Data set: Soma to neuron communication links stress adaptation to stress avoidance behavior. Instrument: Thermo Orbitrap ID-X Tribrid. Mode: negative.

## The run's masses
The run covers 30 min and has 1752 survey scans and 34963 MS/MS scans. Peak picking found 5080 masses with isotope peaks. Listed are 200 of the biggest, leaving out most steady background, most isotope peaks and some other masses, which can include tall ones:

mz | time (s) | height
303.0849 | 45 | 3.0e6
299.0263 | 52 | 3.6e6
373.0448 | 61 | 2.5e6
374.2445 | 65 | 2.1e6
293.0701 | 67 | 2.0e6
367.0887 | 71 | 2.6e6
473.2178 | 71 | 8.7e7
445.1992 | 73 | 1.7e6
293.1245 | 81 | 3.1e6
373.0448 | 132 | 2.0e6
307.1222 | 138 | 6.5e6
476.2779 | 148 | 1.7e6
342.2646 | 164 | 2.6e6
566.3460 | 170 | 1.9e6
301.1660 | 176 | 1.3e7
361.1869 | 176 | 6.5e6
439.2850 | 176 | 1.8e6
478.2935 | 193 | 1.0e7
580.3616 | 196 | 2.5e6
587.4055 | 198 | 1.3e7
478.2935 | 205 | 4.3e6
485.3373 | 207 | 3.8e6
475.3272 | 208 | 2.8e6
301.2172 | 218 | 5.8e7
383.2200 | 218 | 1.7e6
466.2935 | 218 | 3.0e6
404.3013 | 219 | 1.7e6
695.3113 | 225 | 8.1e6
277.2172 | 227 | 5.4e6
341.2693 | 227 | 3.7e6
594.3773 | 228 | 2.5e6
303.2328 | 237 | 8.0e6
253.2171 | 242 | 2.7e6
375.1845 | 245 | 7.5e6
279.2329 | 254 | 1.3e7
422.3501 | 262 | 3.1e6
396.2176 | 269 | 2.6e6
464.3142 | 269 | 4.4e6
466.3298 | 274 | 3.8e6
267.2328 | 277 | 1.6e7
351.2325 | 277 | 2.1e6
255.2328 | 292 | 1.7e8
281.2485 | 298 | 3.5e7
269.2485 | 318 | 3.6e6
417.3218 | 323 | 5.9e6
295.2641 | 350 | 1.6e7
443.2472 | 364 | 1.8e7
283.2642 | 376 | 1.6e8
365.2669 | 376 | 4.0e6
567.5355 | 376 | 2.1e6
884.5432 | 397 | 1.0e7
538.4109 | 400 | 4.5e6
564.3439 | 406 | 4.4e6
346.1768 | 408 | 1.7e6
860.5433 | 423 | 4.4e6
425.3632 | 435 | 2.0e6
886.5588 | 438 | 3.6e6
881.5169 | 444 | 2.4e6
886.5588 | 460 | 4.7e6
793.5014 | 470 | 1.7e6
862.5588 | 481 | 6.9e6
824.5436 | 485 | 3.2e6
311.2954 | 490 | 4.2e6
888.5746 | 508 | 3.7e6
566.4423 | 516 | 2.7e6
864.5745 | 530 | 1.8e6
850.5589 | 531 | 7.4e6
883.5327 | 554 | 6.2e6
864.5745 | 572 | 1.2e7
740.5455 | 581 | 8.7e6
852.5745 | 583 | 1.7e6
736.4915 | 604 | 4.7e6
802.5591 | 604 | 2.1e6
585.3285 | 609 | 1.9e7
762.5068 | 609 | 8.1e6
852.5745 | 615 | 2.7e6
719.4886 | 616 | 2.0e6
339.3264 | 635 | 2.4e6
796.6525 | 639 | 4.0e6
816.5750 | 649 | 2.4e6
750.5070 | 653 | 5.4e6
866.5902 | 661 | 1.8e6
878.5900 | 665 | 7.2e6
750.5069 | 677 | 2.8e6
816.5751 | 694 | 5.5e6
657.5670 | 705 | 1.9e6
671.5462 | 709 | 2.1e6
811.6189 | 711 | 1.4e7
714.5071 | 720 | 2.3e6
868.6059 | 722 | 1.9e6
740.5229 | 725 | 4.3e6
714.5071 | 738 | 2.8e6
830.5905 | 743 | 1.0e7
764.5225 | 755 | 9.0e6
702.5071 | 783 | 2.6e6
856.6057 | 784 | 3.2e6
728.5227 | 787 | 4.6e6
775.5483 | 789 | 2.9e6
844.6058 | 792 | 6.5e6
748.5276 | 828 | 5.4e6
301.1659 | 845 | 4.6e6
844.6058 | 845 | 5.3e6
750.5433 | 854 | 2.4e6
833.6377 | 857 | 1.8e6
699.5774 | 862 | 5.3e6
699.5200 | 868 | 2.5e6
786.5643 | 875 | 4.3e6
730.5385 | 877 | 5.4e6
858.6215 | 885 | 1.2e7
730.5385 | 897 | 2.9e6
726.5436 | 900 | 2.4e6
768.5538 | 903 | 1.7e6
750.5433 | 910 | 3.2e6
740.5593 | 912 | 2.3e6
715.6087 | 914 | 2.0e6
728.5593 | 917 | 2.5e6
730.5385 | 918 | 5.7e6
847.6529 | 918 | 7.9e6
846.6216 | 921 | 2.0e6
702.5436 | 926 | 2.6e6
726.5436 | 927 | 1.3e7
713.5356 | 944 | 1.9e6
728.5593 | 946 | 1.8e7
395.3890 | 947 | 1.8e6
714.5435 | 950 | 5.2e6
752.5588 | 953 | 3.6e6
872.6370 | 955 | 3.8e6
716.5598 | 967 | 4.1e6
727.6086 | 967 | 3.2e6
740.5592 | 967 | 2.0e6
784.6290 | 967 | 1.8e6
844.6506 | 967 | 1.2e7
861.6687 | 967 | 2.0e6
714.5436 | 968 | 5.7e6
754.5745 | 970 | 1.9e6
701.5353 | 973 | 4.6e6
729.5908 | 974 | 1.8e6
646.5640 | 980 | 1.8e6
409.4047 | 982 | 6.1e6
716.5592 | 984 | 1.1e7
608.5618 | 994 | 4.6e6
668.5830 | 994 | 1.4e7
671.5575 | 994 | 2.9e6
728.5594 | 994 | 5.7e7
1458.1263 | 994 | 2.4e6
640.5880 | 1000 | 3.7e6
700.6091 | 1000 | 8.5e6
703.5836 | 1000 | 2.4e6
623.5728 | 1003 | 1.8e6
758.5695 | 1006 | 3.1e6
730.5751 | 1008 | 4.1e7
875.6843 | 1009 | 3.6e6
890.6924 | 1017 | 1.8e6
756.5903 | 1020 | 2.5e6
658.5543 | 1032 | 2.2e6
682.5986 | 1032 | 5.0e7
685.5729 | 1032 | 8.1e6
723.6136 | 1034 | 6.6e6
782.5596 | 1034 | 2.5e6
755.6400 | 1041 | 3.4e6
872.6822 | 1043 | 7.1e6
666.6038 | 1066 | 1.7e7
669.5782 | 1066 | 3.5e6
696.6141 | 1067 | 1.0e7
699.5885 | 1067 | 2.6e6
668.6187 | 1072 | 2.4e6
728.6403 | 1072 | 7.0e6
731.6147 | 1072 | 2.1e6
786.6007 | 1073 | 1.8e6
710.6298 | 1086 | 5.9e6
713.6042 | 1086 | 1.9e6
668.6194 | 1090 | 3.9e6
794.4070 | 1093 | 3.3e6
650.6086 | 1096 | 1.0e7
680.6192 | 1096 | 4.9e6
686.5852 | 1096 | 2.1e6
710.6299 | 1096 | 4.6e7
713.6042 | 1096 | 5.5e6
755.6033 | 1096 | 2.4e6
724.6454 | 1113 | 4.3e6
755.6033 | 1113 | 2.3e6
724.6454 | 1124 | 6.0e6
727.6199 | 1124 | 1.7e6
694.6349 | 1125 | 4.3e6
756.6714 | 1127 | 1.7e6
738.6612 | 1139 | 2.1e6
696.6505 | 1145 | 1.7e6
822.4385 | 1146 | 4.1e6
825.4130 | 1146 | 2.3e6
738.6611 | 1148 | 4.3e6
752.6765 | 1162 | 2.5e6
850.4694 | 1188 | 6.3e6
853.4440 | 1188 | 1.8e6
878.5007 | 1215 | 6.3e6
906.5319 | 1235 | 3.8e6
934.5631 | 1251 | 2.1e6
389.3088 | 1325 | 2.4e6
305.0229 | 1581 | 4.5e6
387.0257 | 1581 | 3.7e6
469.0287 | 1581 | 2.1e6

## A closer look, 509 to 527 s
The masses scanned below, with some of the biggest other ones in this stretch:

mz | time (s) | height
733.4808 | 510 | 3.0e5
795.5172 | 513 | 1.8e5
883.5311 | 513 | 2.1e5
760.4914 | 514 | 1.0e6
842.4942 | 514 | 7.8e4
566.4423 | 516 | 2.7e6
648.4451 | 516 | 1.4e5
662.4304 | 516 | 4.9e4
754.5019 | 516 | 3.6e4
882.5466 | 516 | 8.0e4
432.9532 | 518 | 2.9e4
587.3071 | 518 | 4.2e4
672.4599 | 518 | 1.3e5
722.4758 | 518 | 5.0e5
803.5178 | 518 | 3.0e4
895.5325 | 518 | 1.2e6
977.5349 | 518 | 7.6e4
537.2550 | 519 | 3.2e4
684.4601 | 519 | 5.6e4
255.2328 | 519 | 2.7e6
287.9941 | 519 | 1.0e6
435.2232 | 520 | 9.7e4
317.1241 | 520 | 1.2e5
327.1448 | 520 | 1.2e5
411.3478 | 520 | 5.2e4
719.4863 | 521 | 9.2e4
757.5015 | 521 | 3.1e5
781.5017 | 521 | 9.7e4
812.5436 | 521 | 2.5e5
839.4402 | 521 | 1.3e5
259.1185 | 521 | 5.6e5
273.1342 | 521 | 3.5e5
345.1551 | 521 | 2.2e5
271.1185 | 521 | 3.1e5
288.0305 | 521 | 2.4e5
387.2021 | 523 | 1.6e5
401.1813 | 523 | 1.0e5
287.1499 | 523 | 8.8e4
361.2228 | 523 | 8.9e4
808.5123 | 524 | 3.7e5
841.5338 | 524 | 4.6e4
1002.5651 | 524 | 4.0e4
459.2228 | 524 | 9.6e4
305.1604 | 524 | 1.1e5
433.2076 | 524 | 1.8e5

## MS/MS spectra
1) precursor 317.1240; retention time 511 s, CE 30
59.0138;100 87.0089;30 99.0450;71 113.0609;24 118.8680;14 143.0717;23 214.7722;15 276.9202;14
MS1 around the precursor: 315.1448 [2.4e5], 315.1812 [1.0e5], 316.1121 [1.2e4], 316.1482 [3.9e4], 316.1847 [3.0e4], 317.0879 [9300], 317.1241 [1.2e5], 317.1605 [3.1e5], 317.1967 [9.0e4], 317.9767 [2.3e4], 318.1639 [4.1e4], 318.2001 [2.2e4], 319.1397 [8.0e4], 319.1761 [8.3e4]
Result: Ion formula C14H21O8-; adduct and structure open.
Peak assignments:
  m/z 143.0717 C7H11O3-
  m/z 113.0609 C6H9O2-
  m/z 99.0450 C5H7O2-
  m/z 87.0089 C3H3O3-
  m/z 59.0138 C2H3O2-

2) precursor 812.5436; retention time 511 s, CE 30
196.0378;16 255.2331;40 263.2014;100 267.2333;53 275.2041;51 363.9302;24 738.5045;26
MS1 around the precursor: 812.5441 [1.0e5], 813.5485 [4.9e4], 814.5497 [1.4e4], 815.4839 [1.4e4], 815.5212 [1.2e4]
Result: PC 17:1_17:3, C42H76NO8P, [M+CH3COO]-; phosphatidylcholine by its class-specific fragments. Double-bond positions are not determined.
Peak assignments:
  m/z 267.2333 C17H31O2-
  m/z 263.2014 C17H27O2-
  m/z 255.2331 C16H31O2-
  m/z 196.0378 C5H11NO5P-

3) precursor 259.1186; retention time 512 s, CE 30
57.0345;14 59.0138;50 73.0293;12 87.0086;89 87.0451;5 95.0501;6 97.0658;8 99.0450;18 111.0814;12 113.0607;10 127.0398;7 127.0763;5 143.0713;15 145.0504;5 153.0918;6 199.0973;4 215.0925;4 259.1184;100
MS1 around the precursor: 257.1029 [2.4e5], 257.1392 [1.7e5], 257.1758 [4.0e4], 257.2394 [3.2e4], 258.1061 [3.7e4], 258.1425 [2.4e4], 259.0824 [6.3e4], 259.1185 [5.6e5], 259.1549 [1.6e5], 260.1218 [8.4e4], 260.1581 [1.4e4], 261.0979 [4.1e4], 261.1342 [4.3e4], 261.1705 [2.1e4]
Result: Ion formula C12H19O6-; adduct and structure open.
Peak assignments:
  m/z 259.1184 C12H19O6- (precursor)
  m/z 215.0925 C10H15O5-
  m/z 199.0973 C10H15O4-
  m/z 153.0918 C9H13O2-
  m/z 145.0504 C6H9O4-
  m/z 143.0713 C7H11O3-
  m/z 127.0763 C7H11O2-
  m/z 127.0398 C6H7O3-
  m/z 113.0607 C6H9O2-
  m/z 111.0814 C7H11O-
  m/z 99.0450 C5H7O2-
  m/z 97.0658 C6H9O-
  m/z 95.0501 C6H7O-
  m/z 87.0451 C4H7O2-
  m/z 87.0086 C3H3O3-
  m/z 73.0293 C3H5O2-
  m/z 59.0138 C2H3O2-
  m/z 57.0345 C3H5O-

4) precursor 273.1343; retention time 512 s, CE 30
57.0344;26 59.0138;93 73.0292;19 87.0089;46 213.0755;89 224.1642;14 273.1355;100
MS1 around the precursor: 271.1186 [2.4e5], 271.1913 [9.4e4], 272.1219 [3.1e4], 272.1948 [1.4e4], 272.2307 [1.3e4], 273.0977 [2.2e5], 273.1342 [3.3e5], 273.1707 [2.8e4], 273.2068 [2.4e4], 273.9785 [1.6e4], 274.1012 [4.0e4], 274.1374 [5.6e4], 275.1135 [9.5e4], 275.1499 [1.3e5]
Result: Ion formula C13H21O6-; adduct and structure open.
Peak assignments:
  m/z 273.1355 C13H21O6- (precursor)
  m/z 87.0089 C3H3O3-
  m/z 73.0292 C3H5O2-
  m/z 59.0138 C2H3O2-
  m/z 57.0344 C3H5O-

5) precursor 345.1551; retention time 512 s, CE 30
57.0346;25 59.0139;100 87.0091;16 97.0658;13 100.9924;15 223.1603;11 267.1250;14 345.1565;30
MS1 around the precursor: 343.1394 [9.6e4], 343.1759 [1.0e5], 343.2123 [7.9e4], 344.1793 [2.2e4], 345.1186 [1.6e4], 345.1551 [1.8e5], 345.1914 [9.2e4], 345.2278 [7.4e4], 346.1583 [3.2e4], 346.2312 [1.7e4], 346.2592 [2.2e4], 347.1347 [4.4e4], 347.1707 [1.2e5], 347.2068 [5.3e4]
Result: Best ion formula, uncertain: C16H25O8-.
Peak assignments:
  m/z 345.1565 C16H25O8- (precursor)
  m/z 97.0658 C6H9O-
  m/z 87.0091 C3H3O3-
  m/z 59.0139 C2H3O2-
  m/z 57.0346 C3H5O-

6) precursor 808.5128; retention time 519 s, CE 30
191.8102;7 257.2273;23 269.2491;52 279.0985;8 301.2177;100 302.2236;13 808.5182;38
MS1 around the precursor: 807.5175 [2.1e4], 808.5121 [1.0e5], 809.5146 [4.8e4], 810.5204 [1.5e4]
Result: Likely the lipid PE 38:6 (C43H74NO8P, [M+HCOO]-).
Peak assignments:
  m/z 808.5182 C44H75NO10P- (precursor)
  m/z 301.2177 C20H29O2-
  m/z 269.2491 C17H33O2-
  m/z 257.2273 C19H29-

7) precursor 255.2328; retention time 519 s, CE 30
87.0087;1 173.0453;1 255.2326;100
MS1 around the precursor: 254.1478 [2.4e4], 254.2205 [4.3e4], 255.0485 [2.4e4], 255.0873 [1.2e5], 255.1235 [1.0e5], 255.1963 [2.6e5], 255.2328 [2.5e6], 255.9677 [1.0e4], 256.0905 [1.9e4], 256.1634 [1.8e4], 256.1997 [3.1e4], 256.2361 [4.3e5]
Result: Best ion formula, uncertain: C16H31O2-. This scan alone may not settle the call.

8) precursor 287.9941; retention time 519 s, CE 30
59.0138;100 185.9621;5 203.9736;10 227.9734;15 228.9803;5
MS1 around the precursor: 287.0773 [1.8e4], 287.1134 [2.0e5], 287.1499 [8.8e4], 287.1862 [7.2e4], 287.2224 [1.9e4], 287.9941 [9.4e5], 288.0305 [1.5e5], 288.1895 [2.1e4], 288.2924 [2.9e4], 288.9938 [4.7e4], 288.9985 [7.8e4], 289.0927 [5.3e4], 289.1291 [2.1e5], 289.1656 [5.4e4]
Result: Mass differences fit C2H4O2 to 227.9734. Candidate ion formulas, none certain: C8H8N3O5P2-, score 0.74; C6H11NO8PS-, score 0.23. The first would be C8H9N3O5P2 as [M-H]-. Under C8H8N3O5P2-: fragment formulas: 227.9734 C6H4N3O3P2-, 203.9736 C4H4N3O3P2-, 59.0138 C2H3O2-.

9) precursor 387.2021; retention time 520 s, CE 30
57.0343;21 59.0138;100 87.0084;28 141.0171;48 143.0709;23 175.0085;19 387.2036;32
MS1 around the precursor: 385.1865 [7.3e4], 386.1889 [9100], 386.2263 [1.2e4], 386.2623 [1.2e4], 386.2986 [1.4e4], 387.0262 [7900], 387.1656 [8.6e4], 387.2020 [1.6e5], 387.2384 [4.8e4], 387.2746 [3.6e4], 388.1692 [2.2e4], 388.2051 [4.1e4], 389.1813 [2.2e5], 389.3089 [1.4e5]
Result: Best ion formula, uncertain: C19H31O8-. The spectrum may be mixed.
Peak assignments:
  m/z 387.2036 C19H31O8- (precursor)
  m/z 143.0709 C7H11O3-
  m/z 87.0084 C3H3O3-
  m/z 59.0138 C2H3O2-
  m/z 57.0343 C3H5O-

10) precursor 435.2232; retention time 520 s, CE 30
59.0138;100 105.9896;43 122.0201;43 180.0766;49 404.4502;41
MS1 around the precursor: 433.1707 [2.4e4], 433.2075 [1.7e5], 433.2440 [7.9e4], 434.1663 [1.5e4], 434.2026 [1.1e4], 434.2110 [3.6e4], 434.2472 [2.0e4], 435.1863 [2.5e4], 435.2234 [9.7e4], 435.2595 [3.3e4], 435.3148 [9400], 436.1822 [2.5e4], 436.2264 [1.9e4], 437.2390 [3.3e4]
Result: Best ion formula, uncertain: C20H35O10-. This scan alone may not settle the call.

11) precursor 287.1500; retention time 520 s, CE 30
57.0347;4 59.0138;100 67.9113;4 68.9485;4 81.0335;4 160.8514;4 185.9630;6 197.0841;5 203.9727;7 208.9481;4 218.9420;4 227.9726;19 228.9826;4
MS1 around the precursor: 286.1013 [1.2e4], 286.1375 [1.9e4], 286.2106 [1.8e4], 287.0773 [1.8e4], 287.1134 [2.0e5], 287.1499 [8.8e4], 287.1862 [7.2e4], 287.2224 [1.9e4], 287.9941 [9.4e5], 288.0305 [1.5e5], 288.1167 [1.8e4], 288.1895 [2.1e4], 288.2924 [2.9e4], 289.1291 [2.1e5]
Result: Best ion formula, uncertain: C14H23O6-. The spectrum may be mixed.
Peak assignments:
  m/z 59.0138 C2H3O2-
  m/z 57.0347 C3H5O-

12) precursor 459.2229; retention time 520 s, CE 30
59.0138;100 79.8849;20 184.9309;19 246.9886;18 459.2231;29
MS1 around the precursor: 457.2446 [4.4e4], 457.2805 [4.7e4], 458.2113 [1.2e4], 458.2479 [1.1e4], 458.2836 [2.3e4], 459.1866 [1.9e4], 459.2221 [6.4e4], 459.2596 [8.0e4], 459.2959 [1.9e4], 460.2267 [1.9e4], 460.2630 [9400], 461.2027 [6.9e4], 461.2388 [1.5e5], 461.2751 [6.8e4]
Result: Best ion formula, uncertain: C22H35O10-. This scan alone may not settle the call. The spectrum may be mixed.
Peak assignments:
  m/z 459.2231 C22H35O10- (precursor)
  m/z 59.0138 C2H3O2-

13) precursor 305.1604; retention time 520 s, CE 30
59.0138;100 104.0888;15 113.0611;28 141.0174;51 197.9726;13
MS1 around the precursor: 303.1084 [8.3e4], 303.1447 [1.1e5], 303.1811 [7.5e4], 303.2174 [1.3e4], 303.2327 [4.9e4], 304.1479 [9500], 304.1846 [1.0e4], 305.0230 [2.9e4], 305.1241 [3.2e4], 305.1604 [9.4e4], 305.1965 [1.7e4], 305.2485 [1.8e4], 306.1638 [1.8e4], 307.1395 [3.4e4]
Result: Best ion formula, uncertain: C14H25O7-. The spectrum may be mixed.
Peak assignments:
  m/z 113.0611 C6H9O2-
  m/z 59.0138 C2H3O2-

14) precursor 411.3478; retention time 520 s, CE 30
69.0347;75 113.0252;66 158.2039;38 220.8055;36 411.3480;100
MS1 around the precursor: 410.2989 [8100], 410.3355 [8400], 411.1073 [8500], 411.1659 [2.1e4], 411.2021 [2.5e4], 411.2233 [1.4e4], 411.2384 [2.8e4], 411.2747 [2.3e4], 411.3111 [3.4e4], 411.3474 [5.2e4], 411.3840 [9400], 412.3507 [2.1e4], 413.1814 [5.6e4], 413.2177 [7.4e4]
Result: Best ion formula, uncertain: C25H47O4-. The spectrum may be mixed.
Peak assignments:
  m/z 411.3480 C25H47O4- (precursor)
  m/z 113.0252 C5H5O3-
  m/z 69.0347 C4H5O-
Chance of each structure for C25H48O4 [M-H]-:
  5-icosoxy-5-oxopentanoic acid, CCCCCCCCCCCCCCCCCCCCOC(=O)CCCC(=O)O: 18%
  none of these: 82%

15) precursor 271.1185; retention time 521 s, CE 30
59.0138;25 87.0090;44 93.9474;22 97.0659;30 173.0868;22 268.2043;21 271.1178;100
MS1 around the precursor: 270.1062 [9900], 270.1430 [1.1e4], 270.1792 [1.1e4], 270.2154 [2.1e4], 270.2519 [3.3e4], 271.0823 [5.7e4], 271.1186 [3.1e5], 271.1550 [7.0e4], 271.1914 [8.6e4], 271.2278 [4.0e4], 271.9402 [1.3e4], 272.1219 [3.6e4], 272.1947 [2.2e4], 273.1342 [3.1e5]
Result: Ion formula C13H19O6-; adduct and structure open. This scan alone may not settle the call.
Peak assignments:
  m/z 271.1178 C13H19O6- (precursor)
  m/z 97.0659 C6H9O-
  m/z 87.0090 C3H3O3-
  m/z 59.0138 C2H3O2-
Chance of each structure for C13H20O6 [M-H]-:
  Asperitaconic acid B, C=C(C(=O)O)C(CCCCCCOC(C)=O)C(=O)O: 16%
  Cylindrolactone A, CC1CCC(=O)CC(CC(O)C(=O)O)CCC(=O)O1: 9%
  none of these: 75%

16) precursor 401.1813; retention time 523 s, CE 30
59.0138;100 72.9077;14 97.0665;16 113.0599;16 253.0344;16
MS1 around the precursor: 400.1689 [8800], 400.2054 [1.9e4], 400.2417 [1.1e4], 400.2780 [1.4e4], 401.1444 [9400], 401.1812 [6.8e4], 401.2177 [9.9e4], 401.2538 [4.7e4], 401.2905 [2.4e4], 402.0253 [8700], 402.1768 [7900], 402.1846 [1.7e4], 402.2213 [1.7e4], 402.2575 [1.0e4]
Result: Best ion formula, uncertain: C19H29O9-. The spectrum may be mixed.
Peak assignments:
  m/z 113.0599 C6H9O2-
  m/z 97.0665 C6H9O-
  m/z 59.0138 C2H3O2-

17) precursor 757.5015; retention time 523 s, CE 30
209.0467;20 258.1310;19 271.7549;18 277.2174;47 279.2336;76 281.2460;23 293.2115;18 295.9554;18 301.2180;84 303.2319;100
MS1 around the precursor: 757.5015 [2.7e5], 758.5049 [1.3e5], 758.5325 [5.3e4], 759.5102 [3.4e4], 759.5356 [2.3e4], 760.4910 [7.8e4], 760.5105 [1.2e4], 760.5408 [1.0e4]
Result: Best ion formula, uncertain: C41H74O10P-. Class: Glycerophospholipids.
Peak assignments:
  m/z 301.2180 C20H29O2-
  m/z 293.2115 C18H29O3-
  m/z 279.2336 C18H31O2-
  m/z 277.2174 C18H29O2-

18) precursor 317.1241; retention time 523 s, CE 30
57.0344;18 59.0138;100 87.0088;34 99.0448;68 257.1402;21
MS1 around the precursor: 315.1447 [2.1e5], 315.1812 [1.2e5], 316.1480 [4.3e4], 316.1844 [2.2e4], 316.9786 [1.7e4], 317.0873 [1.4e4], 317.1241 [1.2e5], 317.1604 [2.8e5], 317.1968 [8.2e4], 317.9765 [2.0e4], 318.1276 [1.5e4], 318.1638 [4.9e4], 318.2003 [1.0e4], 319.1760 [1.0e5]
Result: Ion formula C14H21O8-; adduct and structure open. This scan alone may not settle the call. The spectrum may be mixed.
Peak assignments:
  m/z 99.0448 C5H7O2-
  m/z 87.0088 C3H3O3-
  m/z 59.0138 C2H3O2-
  m/z 57.0344 C3H5O-

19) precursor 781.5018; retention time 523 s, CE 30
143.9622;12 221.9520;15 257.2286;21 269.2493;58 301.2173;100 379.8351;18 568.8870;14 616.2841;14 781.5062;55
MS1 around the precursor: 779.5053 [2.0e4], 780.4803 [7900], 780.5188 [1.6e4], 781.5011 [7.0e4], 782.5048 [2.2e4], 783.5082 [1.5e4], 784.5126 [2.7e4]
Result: Best ion formula, uncertain: C43H74O10P-.
Peak assignments:
  m/z 781.5062 C43H74O10P- (precursor)
  m/z 301.2173 C20H29O2-
  m/z 269.2493 C17H33O2-
  m/z 143.9622 C4HO4P-•

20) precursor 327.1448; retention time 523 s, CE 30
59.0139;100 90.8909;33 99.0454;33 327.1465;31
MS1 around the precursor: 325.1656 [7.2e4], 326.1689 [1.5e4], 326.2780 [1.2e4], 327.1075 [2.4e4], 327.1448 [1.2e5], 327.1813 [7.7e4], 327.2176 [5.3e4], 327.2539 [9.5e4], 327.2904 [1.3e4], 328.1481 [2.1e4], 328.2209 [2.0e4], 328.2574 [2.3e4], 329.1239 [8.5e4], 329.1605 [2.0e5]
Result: Best ion formula, uncertain: C16H23O7-. The spectrum may be mixed.
Peak assignments:
  m/z 327.1465 C16H23O7- (precursor)
  m/z 99.0454 C5H7O2-
  m/z 59.0139 C2H3O2-

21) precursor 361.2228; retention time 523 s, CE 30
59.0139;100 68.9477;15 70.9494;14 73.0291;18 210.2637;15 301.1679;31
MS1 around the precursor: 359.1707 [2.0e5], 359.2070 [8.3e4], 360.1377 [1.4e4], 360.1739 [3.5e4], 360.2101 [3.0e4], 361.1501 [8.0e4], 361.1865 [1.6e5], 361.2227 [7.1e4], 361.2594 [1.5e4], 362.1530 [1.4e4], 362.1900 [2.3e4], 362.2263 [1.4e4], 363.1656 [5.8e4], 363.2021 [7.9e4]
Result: Ion formula C18H33O7-; adduct and structure open. This scan alone may not settle the call. The spectrum may be mixed.
Peak assignments:
  m/z 73.0291 C3H5O2-
  m/z 59.0139 C2H3O2-

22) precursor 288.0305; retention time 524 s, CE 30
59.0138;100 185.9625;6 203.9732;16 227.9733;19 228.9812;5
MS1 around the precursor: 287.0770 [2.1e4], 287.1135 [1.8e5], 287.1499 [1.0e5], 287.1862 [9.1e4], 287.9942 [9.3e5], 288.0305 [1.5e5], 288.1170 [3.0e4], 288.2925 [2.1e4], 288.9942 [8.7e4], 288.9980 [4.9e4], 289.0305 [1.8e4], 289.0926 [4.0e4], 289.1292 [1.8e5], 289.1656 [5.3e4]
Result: Candidate ion formulas, none certain: C11H12Cl2N3O2-, score 0.40. The spectrum may be mixed.

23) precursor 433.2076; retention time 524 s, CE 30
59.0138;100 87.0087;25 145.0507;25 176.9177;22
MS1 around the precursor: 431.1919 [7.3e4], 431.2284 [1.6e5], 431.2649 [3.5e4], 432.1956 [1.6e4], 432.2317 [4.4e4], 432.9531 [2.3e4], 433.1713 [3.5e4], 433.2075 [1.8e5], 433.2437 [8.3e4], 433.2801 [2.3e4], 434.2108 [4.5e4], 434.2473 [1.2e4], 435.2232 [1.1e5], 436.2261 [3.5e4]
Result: Ion formula C20H33O10-; adduct and structure open. This scan alone may not settle the call.
Peak assignments:
  m/z 145.0507 C6H9O4-
  m/z 87.0087 C3H3O3-
  m/z 59.0138 C2H3O2-

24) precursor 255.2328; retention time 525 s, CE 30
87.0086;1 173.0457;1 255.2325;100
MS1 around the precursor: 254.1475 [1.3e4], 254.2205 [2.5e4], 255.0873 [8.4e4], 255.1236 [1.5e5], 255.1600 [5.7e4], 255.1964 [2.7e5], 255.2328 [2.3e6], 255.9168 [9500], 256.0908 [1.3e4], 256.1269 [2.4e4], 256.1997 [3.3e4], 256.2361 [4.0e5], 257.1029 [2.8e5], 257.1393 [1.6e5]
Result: Best ion formula, uncertain: C16H31O2-. This scan alone may not settle the call.

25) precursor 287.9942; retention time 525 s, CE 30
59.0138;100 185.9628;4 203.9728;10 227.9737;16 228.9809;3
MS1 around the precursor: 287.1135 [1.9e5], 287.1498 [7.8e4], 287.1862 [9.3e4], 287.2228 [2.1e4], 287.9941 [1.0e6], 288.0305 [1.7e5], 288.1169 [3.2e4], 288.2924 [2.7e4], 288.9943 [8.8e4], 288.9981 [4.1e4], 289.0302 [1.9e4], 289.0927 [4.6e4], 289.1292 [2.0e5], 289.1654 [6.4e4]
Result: Mass differences fit C2H4O2 to 227.9737. Candidate ion formulas, none certain: C8H8N3O5P2-, score 0.64; C6H11NO8PS-, score 0.22. The first would be C8H9N3O5P2 as [M-H]-. Under C8H8N3O5P2-: assigned product ions: 227.9737 C6H4N3O3P2-, 203.9728 C4H4N3O3P2-, 59.0138 C2H3O2-.

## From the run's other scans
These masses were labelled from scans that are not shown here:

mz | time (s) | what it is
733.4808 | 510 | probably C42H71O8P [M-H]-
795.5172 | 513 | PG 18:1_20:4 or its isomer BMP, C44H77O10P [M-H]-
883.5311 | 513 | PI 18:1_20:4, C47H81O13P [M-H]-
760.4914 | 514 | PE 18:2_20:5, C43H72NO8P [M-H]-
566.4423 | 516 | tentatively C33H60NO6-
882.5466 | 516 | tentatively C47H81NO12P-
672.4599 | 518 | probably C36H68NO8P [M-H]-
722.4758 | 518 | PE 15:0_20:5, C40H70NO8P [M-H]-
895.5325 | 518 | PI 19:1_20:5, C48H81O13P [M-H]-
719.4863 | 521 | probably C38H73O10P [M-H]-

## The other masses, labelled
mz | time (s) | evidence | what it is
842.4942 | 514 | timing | probably [M-H+CH3COONa]- of the molecule that gives 760.4914 (PE 18:2_20:5)
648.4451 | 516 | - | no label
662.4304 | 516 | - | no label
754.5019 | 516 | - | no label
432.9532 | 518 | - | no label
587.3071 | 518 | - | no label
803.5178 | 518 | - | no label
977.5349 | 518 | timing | probably [M-H+CH3COONa]- of the molecule that gives 895.5325 (PI 19:1_20:5)
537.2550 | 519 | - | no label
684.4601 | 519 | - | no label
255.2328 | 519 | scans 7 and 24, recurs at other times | tentatively C16H31O2- (perhaps background, or a peak's tail)
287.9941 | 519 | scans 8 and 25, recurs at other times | no label (perhaps background, or a peak's tail)
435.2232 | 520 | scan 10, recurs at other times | tentatively C20H35O10- (perhaps background, or a peak's tail)
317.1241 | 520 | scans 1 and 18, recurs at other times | C14H21O8- (perhaps background, or a peak's tail)
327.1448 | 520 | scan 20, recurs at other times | tentatively C16H23O7- (the spectrum may be mixed) (perhaps background, or a peak's tail)
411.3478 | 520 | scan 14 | tentatively C25H47O4- (the spectrum may be mixed)
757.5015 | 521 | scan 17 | tentatively C41H74O10P-
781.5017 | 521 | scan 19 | tentatively C43H74O10P-
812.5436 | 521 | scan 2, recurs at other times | PC 17:1_17:3, C42H76NO8P [M+CH3COO]- (perhaps background, or a peak's tail)
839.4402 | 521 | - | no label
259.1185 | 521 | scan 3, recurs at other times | C12H19O6- (perhaps background, or a peak's tail)
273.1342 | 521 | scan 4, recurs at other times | C13H21O6- (perhaps background, or a peak's tail)
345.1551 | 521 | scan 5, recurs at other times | tentatively C16H25O8- (perhaps background, or a peak's tail)
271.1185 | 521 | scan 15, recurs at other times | probably C13H19O6- (perhaps background, or a peak's tail)
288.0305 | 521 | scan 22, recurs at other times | no label (perhaps background, or a peak's tail)
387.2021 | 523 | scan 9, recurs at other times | tentatively C19H31O8- (the spectrum may be mixed) (perhaps background, or a peak's tail)
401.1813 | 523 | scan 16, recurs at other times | tentatively C19H29O9- (the spectrum may be mixed) (perhaps background, or a peak's tail)
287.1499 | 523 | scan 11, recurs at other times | tentatively C14H23O6- (the spectrum may be mixed) (perhaps background, or a peak's tail)
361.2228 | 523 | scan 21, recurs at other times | probably C18H33O7- (the spectrum may be mixed) (perhaps background, or a peak's tail)
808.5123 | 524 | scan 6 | likely PE 38:6, C43H74NO8P [M+HCOO]-
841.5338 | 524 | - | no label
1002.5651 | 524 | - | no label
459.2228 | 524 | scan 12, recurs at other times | tentatively C22H35O10- (the spectrum may be mixed) (perhaps background, or a peak's tail)
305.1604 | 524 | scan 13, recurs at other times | tentatively C14H25O7- (the spectrum may be mixed) (perhaps background, or a peak's tail)
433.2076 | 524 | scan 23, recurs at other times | probably C20H33O10- (perhaps background, or a peak's tail)

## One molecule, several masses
- At 514 s, 2 masses probably come from one molecule, PE 18:2_20:5 (C43H72NO8P): 760.4914 [M-H]- and 842.4942 [M-H+CH3COONa]-.
- At 518 s, 2 masses probably come from one molecule, PI 19:1_20:5 (C48H81O13P): 895.5325 [M-H]- and 977.5349 [M-H+CH3COONa]-.